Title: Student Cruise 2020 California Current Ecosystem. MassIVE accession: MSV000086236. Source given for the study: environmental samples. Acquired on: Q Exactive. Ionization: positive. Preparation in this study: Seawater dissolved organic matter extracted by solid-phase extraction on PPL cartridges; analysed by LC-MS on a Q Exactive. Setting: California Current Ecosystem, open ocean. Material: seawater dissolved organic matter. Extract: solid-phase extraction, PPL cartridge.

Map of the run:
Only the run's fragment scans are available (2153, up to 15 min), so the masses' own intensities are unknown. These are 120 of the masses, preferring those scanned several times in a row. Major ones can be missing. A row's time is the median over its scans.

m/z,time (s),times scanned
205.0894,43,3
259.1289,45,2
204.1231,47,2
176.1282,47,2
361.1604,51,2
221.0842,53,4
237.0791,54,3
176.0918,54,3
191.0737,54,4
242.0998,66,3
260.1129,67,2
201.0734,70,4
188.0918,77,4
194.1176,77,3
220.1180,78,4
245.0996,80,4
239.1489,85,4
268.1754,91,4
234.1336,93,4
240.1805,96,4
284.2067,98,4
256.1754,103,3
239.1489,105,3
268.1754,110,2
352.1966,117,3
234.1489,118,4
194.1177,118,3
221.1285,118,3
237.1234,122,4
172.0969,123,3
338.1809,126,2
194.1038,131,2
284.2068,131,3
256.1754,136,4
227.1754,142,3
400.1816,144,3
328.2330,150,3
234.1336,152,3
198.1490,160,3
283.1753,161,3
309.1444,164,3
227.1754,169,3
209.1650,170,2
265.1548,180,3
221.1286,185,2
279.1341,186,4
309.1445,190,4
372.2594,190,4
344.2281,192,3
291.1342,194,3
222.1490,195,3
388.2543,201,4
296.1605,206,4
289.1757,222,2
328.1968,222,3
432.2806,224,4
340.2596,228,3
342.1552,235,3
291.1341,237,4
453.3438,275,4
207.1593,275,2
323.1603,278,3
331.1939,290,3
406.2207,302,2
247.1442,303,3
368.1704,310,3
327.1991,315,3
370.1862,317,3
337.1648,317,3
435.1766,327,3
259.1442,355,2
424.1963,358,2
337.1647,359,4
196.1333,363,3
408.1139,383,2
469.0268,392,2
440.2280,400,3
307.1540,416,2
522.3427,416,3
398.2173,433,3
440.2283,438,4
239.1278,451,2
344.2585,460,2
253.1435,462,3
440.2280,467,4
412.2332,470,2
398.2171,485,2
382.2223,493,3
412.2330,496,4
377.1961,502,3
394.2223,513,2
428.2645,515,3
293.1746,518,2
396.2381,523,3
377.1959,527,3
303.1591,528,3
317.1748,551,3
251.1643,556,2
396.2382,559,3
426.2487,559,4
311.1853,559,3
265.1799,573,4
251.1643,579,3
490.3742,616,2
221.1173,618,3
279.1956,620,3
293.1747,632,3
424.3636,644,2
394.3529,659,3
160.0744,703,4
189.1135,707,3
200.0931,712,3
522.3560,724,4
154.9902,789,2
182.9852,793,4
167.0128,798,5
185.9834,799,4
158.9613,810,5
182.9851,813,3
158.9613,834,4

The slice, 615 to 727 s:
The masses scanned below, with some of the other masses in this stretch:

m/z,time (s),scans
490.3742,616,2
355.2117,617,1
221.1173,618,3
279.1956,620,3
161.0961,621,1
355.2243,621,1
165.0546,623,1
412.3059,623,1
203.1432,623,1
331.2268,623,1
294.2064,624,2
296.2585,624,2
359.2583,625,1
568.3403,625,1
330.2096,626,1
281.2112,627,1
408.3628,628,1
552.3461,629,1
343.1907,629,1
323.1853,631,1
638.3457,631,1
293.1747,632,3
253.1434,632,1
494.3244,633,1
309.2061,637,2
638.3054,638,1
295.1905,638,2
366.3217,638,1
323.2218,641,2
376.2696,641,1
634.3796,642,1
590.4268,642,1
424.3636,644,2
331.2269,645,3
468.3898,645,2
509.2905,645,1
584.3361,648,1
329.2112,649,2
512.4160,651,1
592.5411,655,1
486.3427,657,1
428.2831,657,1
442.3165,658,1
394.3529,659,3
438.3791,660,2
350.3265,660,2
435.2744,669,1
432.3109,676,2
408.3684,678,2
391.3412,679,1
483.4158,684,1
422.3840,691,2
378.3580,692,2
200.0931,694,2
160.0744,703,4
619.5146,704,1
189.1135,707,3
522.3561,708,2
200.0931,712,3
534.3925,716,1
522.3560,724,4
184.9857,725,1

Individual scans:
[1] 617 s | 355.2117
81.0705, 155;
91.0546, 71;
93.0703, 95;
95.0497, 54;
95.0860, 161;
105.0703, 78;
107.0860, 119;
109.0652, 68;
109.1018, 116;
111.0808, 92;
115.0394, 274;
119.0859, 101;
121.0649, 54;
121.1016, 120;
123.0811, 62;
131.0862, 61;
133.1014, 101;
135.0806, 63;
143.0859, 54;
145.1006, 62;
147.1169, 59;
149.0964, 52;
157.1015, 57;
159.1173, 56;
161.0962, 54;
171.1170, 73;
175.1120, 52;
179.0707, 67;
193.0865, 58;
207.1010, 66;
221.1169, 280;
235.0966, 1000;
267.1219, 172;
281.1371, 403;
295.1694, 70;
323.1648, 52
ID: Tentative composition C19H31O6+. This scan alone may not settle the call.

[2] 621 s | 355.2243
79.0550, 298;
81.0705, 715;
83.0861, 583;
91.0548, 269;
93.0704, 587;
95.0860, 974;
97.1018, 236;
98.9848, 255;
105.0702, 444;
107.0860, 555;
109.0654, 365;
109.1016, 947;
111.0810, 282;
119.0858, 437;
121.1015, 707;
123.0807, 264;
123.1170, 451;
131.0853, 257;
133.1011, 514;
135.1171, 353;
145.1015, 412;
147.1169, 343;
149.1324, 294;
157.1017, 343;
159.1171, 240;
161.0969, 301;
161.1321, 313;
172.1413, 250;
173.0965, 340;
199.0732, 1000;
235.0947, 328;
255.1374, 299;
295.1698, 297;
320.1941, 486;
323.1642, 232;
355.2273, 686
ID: Tentative composition C16H36O6P+. The call may need more than this one scan. Estimated probability 0.66.
Candidates for C16H35O6P [M+H]+, with the chance of each:
CCCCOCCOP(=O)(OCCCC)OCCOCCCC (in silico): 0.10
none of these: 0.90
Assigned peaks:
79.0550 C6H7+
81.0705 C6H9+
83.0861 C6H11+
91.0548 C7H7+
93.0704 C7H9+
95.0860 C7H11+
97.1018 C7H13+
98.9848 H4O4P+
105.0702 C8H9+
107.0860 C8H11+
109.0654 C7H9O+
109.1016 C8H13+
111.0810 C7H11O+
119.0858 C9H11+
123.0807 C8H11O+
123.1170 C9H15+
131.0853 C10H11+
135.1171 C10H15+
147.1169 C11H15+
149.1324 C11H17+
157.1017 C12H13+
159.1171 C12H15+
161.0969 C11H13O+
161.1321 C12H17+
173.0965 C12H13O+
199.0732 C6H16O5P+
255.1374 C10H24O5P+
355.2273 precursor

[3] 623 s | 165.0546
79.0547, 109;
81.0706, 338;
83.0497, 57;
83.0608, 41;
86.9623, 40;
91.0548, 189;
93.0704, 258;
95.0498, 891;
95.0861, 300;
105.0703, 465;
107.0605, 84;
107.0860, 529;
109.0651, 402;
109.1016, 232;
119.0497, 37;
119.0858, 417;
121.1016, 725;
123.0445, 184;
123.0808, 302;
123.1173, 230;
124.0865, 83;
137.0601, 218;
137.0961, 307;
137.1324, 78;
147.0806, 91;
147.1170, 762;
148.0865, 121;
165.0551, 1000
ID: Tentative composition C9H9O3+.

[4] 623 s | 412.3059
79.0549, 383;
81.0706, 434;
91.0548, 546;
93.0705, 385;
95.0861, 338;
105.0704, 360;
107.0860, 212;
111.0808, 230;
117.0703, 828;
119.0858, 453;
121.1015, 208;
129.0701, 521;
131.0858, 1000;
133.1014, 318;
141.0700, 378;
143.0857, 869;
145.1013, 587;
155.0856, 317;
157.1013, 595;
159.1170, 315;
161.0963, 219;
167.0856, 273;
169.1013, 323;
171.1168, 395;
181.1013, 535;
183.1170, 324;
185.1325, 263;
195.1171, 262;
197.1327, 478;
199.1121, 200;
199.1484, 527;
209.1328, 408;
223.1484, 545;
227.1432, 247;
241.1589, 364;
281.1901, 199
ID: Likely formula C23H38O5 ([M+NH4]+, ion C23H42NO5+). Estimated probability 0.90.
Assigned peaks:
79.0549 C6H7+
81.0706 C6H9+
91.0548 C7H7+
93.0705 C7H9+
95.0861 C7H11+
105.0704 C8H9+
107.0860 C8H11+
111.0808 C7H11O+
117.0703 C9H9+
119.0858 C9H11+
129.0701 C10H9+
131.0858 C10H11+
141.0700 C11H9+
143.0857 C11H11+
155.0856 C12H11+
157.1013 C12H13+
159.1170 C12H15+
161.0963 C11H13O+
167.0856 C13H11+
169.1013 C13H13+
171.1168 C13H15+
181.1013 C14H13+
183.1170 C14H15+
185.1325 C14H17+
195.1171 C15H15+
197.1327 C15H17+
199.1121 C14H15O+
199.1484 C15H19+
209.1328 C16H17+
223.1484 C17H19+
281.1901 C20H25O+

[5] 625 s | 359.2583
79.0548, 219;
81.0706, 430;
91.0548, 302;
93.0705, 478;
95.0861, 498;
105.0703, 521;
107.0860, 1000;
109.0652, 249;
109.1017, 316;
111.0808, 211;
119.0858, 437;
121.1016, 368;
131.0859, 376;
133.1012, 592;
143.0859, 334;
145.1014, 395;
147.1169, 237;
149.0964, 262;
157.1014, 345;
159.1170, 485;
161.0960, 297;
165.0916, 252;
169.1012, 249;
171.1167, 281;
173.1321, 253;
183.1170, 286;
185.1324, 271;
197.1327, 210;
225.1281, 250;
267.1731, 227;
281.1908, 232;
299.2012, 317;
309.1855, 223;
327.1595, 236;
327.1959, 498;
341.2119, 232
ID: Likely formula C23H34O3 ([M+H]+, ion C23H35O3+). Estimated probability 0.82.
Assigned peaks:
79.0548 C6H7+
81.0706 C6H9+
91.0548 C7H7+
93.0705 C7H9+
95.0861 C7H11+
105.0703 C8H9+
107.0860 C8H11+
109.0652 C7H9O+
109.1017 C8H13+
111.0808 C7H11O+
119.0858 C9H11+
131.0859 C10H11+
143.0859 C11H11+
147.1169 C11H15+
149.0964 C10H13O+
157.1014 C12H13+
159.1170 C12H15+
161.0960 C11H13O+
165.0916 C10H13O2+
169.1012 C13H13+
171.1167 C13H15+
173.1321 C13H17+
183.1170 C14H15+
185.1324 C14H17+
197.1327 C15H17+
281.1908 C20H25O+
299.2012 C20H27O2+

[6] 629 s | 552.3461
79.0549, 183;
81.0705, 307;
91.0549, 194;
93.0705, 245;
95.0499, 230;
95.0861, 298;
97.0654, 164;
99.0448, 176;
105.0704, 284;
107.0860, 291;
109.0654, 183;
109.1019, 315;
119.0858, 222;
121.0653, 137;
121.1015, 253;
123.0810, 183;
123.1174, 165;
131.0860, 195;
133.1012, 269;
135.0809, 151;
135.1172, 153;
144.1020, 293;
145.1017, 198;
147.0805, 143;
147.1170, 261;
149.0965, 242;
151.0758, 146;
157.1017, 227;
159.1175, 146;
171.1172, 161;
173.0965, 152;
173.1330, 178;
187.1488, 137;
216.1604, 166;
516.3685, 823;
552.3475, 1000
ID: By mass alone: 173.1330 C13H17+, 171.1172 C13H15+, 159.1175 C12H15+, 157.1017 C12H13+, 151.0758 C9H11O2+, 149.0965 C10H13O+, 147.1170 C11H15+, 147.0805 C10H11O+, 144.1020 C7H14NO2+, 135.1172 C10H15+, 135.0809 C9H11O+, 131.0860 C10H11+, 123.1174 C9H15+, 123.0810 C8H11O+, 121.0653 C8H9O+, 119.0858 C9H11+, 109.1019 C8H13+, 109.0654 C7H9O+, 107.0860 C8H11+, 105.0704 C8H9+, 99.0448 C5H7O2+, 97.0654 C6H9O+, 95.0861 C7H11+, 95.0499 C6H7O+, 93.0705 C7H9+, 91.0549 C7H7+, 81.0705 C6H9+, 79.0549 C6H7+. Formula: undetermined. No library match.

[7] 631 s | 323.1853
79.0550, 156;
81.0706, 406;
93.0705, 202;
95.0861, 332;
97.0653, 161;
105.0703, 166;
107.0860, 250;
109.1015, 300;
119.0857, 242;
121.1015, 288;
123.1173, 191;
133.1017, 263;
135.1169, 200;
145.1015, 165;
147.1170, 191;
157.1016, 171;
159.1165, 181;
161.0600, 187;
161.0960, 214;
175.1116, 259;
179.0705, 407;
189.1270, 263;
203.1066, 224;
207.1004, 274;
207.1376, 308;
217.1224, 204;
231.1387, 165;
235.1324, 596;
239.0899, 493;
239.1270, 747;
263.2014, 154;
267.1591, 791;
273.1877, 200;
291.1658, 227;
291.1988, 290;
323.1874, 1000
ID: Tentative composition C18H27O5+. Estimated probability 0.78.
Assigned peaks:
79.0550 C6H7+
81.0706 C6H9+
93.0705 C7H9+
95.0861 C7H11+
97.0653 C6H9O+
105.0703 C8H9+
107.0860 C8H11+
109.1015 C8H13+
119.0857 C9H11+
123.1173 C9H15+
135.1169 C10H15+
147.1170 C11H15+
157.1016 C12H13+
159.1165 C12H15+
161.0600 C10H9O2+
161.0960 C11H13O+
175.1116 C12H15O+
179.0705 C10H11O3+
203.1066 C13H15O2+
217.1224 C14H17O2+
231.1387 C15H19O2+
267.1591 C15H23O4+
323.1874 precursor

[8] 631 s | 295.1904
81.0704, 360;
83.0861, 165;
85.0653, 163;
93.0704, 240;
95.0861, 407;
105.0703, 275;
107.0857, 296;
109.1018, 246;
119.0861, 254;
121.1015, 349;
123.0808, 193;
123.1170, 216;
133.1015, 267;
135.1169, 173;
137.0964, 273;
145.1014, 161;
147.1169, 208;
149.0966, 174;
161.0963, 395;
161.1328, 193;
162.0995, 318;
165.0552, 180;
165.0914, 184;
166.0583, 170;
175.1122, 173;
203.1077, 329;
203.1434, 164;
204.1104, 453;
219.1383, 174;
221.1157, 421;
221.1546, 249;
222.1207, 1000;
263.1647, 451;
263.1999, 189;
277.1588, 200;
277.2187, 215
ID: Likely formula C17H26O4 ([M+H]+, ion C17H27O4+). Estimated probability 0.83.
Assigned peaks:
81.0704 C6H9+
83.0861 C6H11+
85.0653 C5H9O+
93.0704 C7H9+
95.0861 C7H11+
105.0703 C8H9+
107.0857 C8H11+
109.1018 C8H13+
119.0861 C9H11+
123.0808 C8H11O+
123.1170 C9H15+
135.1169 C10H15+
137.0964 C9H13O+
147.1169 C11H15+
149.0966 C10H13O+
161.0963 C11H13O+
161.1328 C12H17+
165.0552 C9H9O3+
165.0914 C10H13O2+
175.1122 C12H15O+
203.1434 C14H19O+
219.1383 C14H19O2+
221.1546 C14H21O2+
263.1647 C16H23O3+

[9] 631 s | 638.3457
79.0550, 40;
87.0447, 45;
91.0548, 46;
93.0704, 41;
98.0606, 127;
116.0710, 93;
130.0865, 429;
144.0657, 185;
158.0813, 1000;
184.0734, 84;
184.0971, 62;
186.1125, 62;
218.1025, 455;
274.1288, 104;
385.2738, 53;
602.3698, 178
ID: Losses from the precursor: HCl to 602.3698. By mass alone: 158.0813 C7H12NO3+, 144.0657 C6H10NO3+, 130.0865 C6H12NO2+, 116.0710 C5H10NO2+, 98.0606 C5H8NO+. Formula: undetermined. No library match.

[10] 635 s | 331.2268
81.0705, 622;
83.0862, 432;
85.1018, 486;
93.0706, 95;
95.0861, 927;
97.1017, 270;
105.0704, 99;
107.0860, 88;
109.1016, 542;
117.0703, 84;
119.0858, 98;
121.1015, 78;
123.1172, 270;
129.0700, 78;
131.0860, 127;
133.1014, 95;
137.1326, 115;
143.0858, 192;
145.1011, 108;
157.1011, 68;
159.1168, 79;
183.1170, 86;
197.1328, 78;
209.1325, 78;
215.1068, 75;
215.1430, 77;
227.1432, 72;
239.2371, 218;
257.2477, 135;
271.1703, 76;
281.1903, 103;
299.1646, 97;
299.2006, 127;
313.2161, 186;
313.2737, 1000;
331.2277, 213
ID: Composition C21H31O3+; not identified further. Estimated probability 1.00.
Assigned peaks:
81.0705 C6H9+
83.0862 C6H11+
85.1018 C6H13+
93.0706 C7H9+
95.0861 C7H11+
97.1017 C7H13+
105.0704 C8H9+
107.0860 C8H11+
109.1016 C8H13+
117.0703 C9H9+
119.0858 C9H11+
123.1172 C9H15+
129.0700 C10H9+
131.0860 C10H11+
137.1326 C10H17+
143.0858 C11H11+
157.1011 C12H13+
159.1168 C12H15+
183.1170 C14H15+
197.1328 C15H17+
215.1068 C14H15O2+
215.1430 C15H19O+
227.1432 C16H19O+
271.1703 C18H23O2+
281.1903 C20H25O+
331.2277 precursor

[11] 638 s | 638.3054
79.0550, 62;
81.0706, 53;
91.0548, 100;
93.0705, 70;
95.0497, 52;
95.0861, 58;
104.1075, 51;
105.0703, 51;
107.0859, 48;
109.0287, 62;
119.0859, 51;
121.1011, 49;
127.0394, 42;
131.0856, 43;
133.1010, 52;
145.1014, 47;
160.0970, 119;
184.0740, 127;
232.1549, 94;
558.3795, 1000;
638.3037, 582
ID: By mass alone: 160.0970 C7H14NO3+, 119.0859 C9H11+, 109.0287 C6H5O2+, 105.0703 C8H9+, 104.1075 C5H14NO+, 95.0861 C7H11+, 95.0497 C6H7O+, 93.0705 C7H9+, 91.0548 C7H7+, 81.0706 C6H9+, 79.0550 C6H7+. Formula: undetermined. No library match.

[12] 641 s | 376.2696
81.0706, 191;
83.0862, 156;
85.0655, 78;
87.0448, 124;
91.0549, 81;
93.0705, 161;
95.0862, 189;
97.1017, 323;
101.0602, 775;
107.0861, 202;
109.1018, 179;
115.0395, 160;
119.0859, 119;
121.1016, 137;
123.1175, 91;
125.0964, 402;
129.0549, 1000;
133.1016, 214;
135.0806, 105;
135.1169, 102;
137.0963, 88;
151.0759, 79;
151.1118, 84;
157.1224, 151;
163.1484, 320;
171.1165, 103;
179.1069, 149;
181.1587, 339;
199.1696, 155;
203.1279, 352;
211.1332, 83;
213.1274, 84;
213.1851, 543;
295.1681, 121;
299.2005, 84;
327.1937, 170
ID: Likely formula C19H34O6 ([M+NH4]+, ion C19H38NO6+). Estimated probability 0.89. Class: Fatty Acyls.
Assigned peaks:
81.0706 C6H9+
83.0862 C6H11+
85.0655 C5H9O+
87.0448 C4H7O2+
91.0549 C7H7+
93.0705 C7H9+
95.0862 C7H11+
97.1017 C7H13+
101.0602 C5H9O2+
107.0861 C8H11+
109.1018 C8H13+
115.0395 C5H7O3+
119.0859 C9H11+
123.1175 C9H15+
125.0964 C8H13O+
129.0549 C6H9O3+
135.0806 C9H11O+
135.1169 C10H15+
137.0963 C9H13O+
151.0759 C9H11O2+
151.1118 C10H15O+
157.1224 C9H17O2+
163.1484 C12H19+
171.1165 C13H15+
179.1069 C11H15O2+
181.1587 C12H21O+
199.1696 C12H23O2+
203.1279 C10H19O4+
213.1851 C13H25O2+

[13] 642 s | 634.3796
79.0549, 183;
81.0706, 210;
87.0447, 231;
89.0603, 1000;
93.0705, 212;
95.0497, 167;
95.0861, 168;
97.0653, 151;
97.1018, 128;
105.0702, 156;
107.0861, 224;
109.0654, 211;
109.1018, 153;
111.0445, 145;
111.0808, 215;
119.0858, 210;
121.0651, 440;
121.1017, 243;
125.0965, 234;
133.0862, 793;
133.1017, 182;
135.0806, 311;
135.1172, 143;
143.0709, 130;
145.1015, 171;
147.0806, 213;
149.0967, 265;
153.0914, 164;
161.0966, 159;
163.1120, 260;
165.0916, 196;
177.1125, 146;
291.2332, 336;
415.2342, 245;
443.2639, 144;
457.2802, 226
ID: Tentative composition C31H56NO12+. Estimated probability 0.81.
Assigned peaks:
79.0549 C6H7+
81.0706 C6H9+
87.0447 C4H7O2+
89.0603 C4H9O2+
93.0705 C7H9+
95.0497 C6H7O+
95.0861 C7H11+
97.0653 C6H9O+
97.1018 C7H13+
105.0702 C8H9+
107.0861 C8H11+
109.0654 C7H9O+
109.1018 C8H13+
111.0445 C6H7O2+
111.0808 C7H11O+
119.0858 C9H11+
121.0651 C8H9O+
125.0965 C8H13O+
135.0806 C9H11O+
135.1172 C10H15+
143.0709 C7H11O3+
147.0806 C10H11O+
149.0967 C10H13O+
153.0914 C9H13O2+
161.0966 C11H13O+
163.1120 C11H15O+
165.0916 C10H13O2+
177.1125 C8H17O4+
291.2332 C19H31O2+
415.2342 C21H35O8+
457.2802 C24H41O8+

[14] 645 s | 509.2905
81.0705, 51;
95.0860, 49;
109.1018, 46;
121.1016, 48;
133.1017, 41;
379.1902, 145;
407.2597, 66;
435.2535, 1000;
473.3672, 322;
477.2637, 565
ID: Tentative composition C31H41O6+.

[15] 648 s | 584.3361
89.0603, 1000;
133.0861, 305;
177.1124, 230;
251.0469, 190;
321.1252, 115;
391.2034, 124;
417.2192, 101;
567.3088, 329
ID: By mass alone: 89.0603 C4H9O2+. Formula: undetermined. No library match.

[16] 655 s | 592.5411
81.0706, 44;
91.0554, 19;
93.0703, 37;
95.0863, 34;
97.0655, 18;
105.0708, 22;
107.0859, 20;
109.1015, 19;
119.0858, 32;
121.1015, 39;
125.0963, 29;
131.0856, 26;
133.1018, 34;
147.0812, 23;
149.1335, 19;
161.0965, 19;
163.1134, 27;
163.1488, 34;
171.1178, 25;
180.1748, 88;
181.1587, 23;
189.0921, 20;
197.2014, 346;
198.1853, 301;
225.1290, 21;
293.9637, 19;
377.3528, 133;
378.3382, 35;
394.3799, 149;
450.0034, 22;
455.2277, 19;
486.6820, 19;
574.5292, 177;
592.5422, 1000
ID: [M+H]+ of C36H69N3O3; best candidate, uncertain: 1,14,27-triazacyclononatriacontane-2,15,28-trione, O=C1CCCCCCCCCCCNC(=O)CCCCCCCCCCCNC(=O)CCCCCCCCCCCN1. Estimated probability 0.52.
Candidates for C36H69N3O3 [M+H]+, with the chance of each:
1,14,27-triazacyclononatriacontane-2,15,28-trione, O=C1CCCCCCCCCCCNC(=O)CCCCCCCCCCCNC(=O)CCCCCCCCCCCN1: 0.52
none of these: 0.48
Assigned peaks:
81.0706 C6H9+
91.0554 C7H7+
93.0703 C7H9+
95.0863 C7H11+
97.0655 C6H9O+
105.0708 C8H9+
107.0859 C8H11+
109.1015 C8H13+
119.0858 C9H11+
125.0963 C8H13O+
131.0856 C10H11+
147.0812 C10H11O+
149.1335 C11H17+
161.0965 C11H13O+
163.1488 C12H19+
171.1178 C13H15+
180.1748 C12H22N+
181.1587 C12H21O+
189.0921 C12H13O2+
197.2014 C12H25N2+
198.1853 C12H24NO+
225.1290 C16H17O+
378.3382 C24H44NO2+
394.3799 C24H48N3O+
592.5422 precursor

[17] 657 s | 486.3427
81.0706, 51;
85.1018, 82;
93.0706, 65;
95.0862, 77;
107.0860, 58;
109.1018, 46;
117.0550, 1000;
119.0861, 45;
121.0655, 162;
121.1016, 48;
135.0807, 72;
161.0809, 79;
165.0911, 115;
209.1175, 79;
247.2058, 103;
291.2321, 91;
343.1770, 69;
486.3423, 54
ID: Tentatively CCCCCCCCCc1ccc(OCCOCCOCCOCCOCC(=O)OC)cc1 or a related isomer (C26H44O7, [M+NH4]+). Estimated probability 0.51.
Assigned peaks:
81.0706 C6H9+
85.1018 C6H13+
93.0706 C7H9+
95.0862 C7H11+
107.0860 C8H11+
109.1018 C8H13+
117.0550 C5H9O3+
119.0861 C9H11+
121.0655 C8H9O+
135.0807 C9H11O+
161.0809 C7H13O4+
165.0911 C10H13O2+
209.1175 C12H17O3+
247.2058 C17H27O+
291.2321 C19H31O2+
343.1770 C17H27O7+
486.3423 precursor

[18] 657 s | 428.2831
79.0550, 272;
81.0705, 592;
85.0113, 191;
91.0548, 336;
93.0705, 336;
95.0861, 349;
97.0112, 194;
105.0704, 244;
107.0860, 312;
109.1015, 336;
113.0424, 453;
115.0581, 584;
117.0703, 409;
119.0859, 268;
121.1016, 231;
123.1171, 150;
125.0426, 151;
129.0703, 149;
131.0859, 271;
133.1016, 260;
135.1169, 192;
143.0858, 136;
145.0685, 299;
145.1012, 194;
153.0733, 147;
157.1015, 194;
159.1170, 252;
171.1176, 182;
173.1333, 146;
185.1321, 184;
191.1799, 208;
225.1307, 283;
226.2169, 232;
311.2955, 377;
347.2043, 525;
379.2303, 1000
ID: Composition C23H42NO4S+; not identified further. Estimated probability 0.98.
Assigned peaks:
79.0550 C6H7+
81.0705 C6H9+
85.0113 C4H5S+
91.0548 C7H7+
93.0705 C7H9+
95.0861 C7H11+
97.0112 C5H5S+
105.0704 C8H9+
107.0860 C8H11+
109.1015 C8H13+
113.0424 C6H9S+
115.0581 C6H11S+
117.0703 C9H9+
119.0859 C9H11+
123.1171 C9H15+
125.0426 C7H9S+
129.0703 C10H9+
131.0859 C10H11+
135.1169 C10H15+
143.0858 C11H11+
145.0685 C7H13OS+
153.0733 C9H13S+
157.1015 C12H13+
159.1170 C12H15+
171.1176 C13H15+
173.1333 C13H17+
191.1799 C14H23+
225.1307 C13H21OS+
226.2169 C14H28NO+
311.2955 C20H39O2+
347.2043 C21H31O2S+

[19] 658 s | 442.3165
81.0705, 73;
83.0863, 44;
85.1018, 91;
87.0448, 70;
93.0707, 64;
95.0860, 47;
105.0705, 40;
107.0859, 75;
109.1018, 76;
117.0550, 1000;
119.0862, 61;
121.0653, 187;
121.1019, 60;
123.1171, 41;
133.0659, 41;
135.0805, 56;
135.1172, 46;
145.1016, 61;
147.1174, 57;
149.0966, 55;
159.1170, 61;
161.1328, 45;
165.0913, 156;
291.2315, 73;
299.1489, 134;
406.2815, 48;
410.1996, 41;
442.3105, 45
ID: Tentatively CCCCCCCCCc1ccc(OCCOCCOCCOCC(=O)OC)cc1 or a related isomer (C24H40O6, [M+NH4]+). Estimated probability 0.51.
Candidates for C24H40O6 [M+NH4]+, with the chance of each:
CCCCCCCCCc1ccc(OCCOCCOCCOCC(=O)OC)cc1: 0.17
none of these: 0.83
Assigned peaks:
81.0705 C6H9+
83.0863 C6H11+
85.1018 C6H13+
87.0448 C4H7O2+
93.0707 C7H9+
95.0860 C7H11+
105.0705 C8H9+
107.0859 C8H11+
109.1018 C8H13+
117.0550 C5H9O3+
119.0862 C9H11+
121.0653 C8H9O+
123.1171 C9H15+
133.0659 C9H9O+
135.0805 C9H11O+
135.1172 C10H15+
147.1174 C11H15+
149.0966 C10H13O+
159.1170 C12H15+
161.1328 C12H17+
165.0913 C10H13O2+

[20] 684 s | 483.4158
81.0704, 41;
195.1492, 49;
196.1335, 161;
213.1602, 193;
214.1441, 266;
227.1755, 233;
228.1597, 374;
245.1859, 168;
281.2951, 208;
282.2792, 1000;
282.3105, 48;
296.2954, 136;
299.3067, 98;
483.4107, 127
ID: Tentative composition C28H55N2O4+. Estimated probability 0.81.
Assigned peaks:
81.0704 C6H9+
195.1492 C11H19N2O+
196.1335 C11H18NO2+
213.1602 C11H21N2O2+
214.1441 C11H20NO3+
227.1755 C12H23N2O2+
228.1597 C12H22NO3+
282.2792 C18H36NO+
296.2954 C19H38NO+
299.3067 C18H39N2O+

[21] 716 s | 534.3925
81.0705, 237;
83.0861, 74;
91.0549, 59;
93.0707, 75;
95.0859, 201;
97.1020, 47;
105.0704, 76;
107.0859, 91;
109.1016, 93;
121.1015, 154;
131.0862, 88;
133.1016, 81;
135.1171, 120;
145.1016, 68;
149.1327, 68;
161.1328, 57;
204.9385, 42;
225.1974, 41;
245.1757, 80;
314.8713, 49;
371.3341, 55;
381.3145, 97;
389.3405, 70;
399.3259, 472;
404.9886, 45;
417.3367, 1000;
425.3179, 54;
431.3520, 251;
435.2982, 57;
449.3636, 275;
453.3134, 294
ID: Tentative composition C29H57ClNO5+.

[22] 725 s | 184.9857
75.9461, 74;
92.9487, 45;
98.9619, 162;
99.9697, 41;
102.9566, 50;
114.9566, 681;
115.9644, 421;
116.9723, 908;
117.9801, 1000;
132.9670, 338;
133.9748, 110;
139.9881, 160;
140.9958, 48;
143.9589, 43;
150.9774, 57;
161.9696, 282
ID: Likely inorganic or metal-containing ion. Estimated probability 0.80.

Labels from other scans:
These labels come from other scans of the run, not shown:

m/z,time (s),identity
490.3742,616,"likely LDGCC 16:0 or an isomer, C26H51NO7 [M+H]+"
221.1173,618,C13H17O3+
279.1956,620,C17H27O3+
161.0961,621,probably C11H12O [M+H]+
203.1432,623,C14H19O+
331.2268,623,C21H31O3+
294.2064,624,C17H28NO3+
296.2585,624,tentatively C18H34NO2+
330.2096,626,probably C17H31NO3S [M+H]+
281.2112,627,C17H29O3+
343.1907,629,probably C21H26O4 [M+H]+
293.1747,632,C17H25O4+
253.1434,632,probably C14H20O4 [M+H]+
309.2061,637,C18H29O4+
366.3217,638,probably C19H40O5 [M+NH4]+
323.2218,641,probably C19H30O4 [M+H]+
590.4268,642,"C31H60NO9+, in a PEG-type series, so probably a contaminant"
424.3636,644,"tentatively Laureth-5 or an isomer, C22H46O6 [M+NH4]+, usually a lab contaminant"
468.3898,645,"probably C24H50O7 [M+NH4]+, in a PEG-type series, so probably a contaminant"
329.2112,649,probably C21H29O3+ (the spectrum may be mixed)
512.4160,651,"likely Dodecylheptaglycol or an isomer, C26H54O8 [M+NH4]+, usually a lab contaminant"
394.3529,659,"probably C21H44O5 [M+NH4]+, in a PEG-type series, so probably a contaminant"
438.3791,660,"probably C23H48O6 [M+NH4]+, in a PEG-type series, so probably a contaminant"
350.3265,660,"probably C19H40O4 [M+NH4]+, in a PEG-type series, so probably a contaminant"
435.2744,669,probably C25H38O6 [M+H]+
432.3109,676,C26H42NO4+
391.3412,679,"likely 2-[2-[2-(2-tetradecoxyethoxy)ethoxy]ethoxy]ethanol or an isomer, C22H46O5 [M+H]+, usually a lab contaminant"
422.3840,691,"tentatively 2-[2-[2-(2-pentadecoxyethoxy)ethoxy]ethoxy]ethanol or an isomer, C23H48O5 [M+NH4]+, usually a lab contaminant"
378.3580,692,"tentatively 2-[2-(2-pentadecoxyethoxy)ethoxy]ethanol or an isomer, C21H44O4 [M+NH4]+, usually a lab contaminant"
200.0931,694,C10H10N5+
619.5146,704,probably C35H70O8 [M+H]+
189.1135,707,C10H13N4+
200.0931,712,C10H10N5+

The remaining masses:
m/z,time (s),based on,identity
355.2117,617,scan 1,tentatively C19H31O6+
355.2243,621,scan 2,tentatively C16H36O6P+
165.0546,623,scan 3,tentatively C9H9O3+
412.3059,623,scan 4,probably C23H38O5 [M+NH4]+
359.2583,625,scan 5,probably C23H34O3 [M+H]+
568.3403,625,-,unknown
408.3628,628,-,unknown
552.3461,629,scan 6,unknown
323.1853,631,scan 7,tentatively C18H27O5+
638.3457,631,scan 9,unknown
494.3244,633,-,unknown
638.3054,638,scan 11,unknown
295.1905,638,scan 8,probably C17H26O4 [M+H]+
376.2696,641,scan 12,probably C19H34O6 [M+NH4]+
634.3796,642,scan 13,tentatively C31H56NO12+
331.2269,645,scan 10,C21H31O3+
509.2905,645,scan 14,tentatively C31H41O6+
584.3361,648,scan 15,unknown
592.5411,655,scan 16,"tentatively 1,14,27-triazacyclononatriacontane-2,15,28-trione, C36H69N3O3 [M+H]+, usually a lab contaminant"
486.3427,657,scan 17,"tentatively CCCCCCCCCc1ccc(OCCOCCOCCOCCOCC(=O)OC)cc1 or an isomer, C26H44O7 [M+NH4]+, usually a lab contaminant"
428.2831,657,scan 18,C23H42NO4S+
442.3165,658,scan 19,"tentatively CCCCCCCCCc1ccc(OCCOCCOCCOCC(=O)OC)cc1 or an isomer, C24H40O6 [M+NH4]+, usually a lab contaminant"
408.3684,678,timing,"probably [M+NH4]+ of the molecule that gives 391.3412 (C22H46O5), usually a lab contaminant"
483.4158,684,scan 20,tentatively C28H55N2O4+
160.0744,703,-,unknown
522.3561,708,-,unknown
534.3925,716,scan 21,tentatively C29H57ClNO5+
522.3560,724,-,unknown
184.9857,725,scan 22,probably an inorganic or metal-containing ion

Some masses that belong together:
- At 679 s, 2 masses probably come from one molecule, likely 2-[2-[2-(2-tetradecoxyethoxy)ethoxy]ethoxy]ethanol or an isomer (C22H46O5), usually a lab contaminant: 391.3412 [M+H]+ and 408.3684 [M+NH4]+.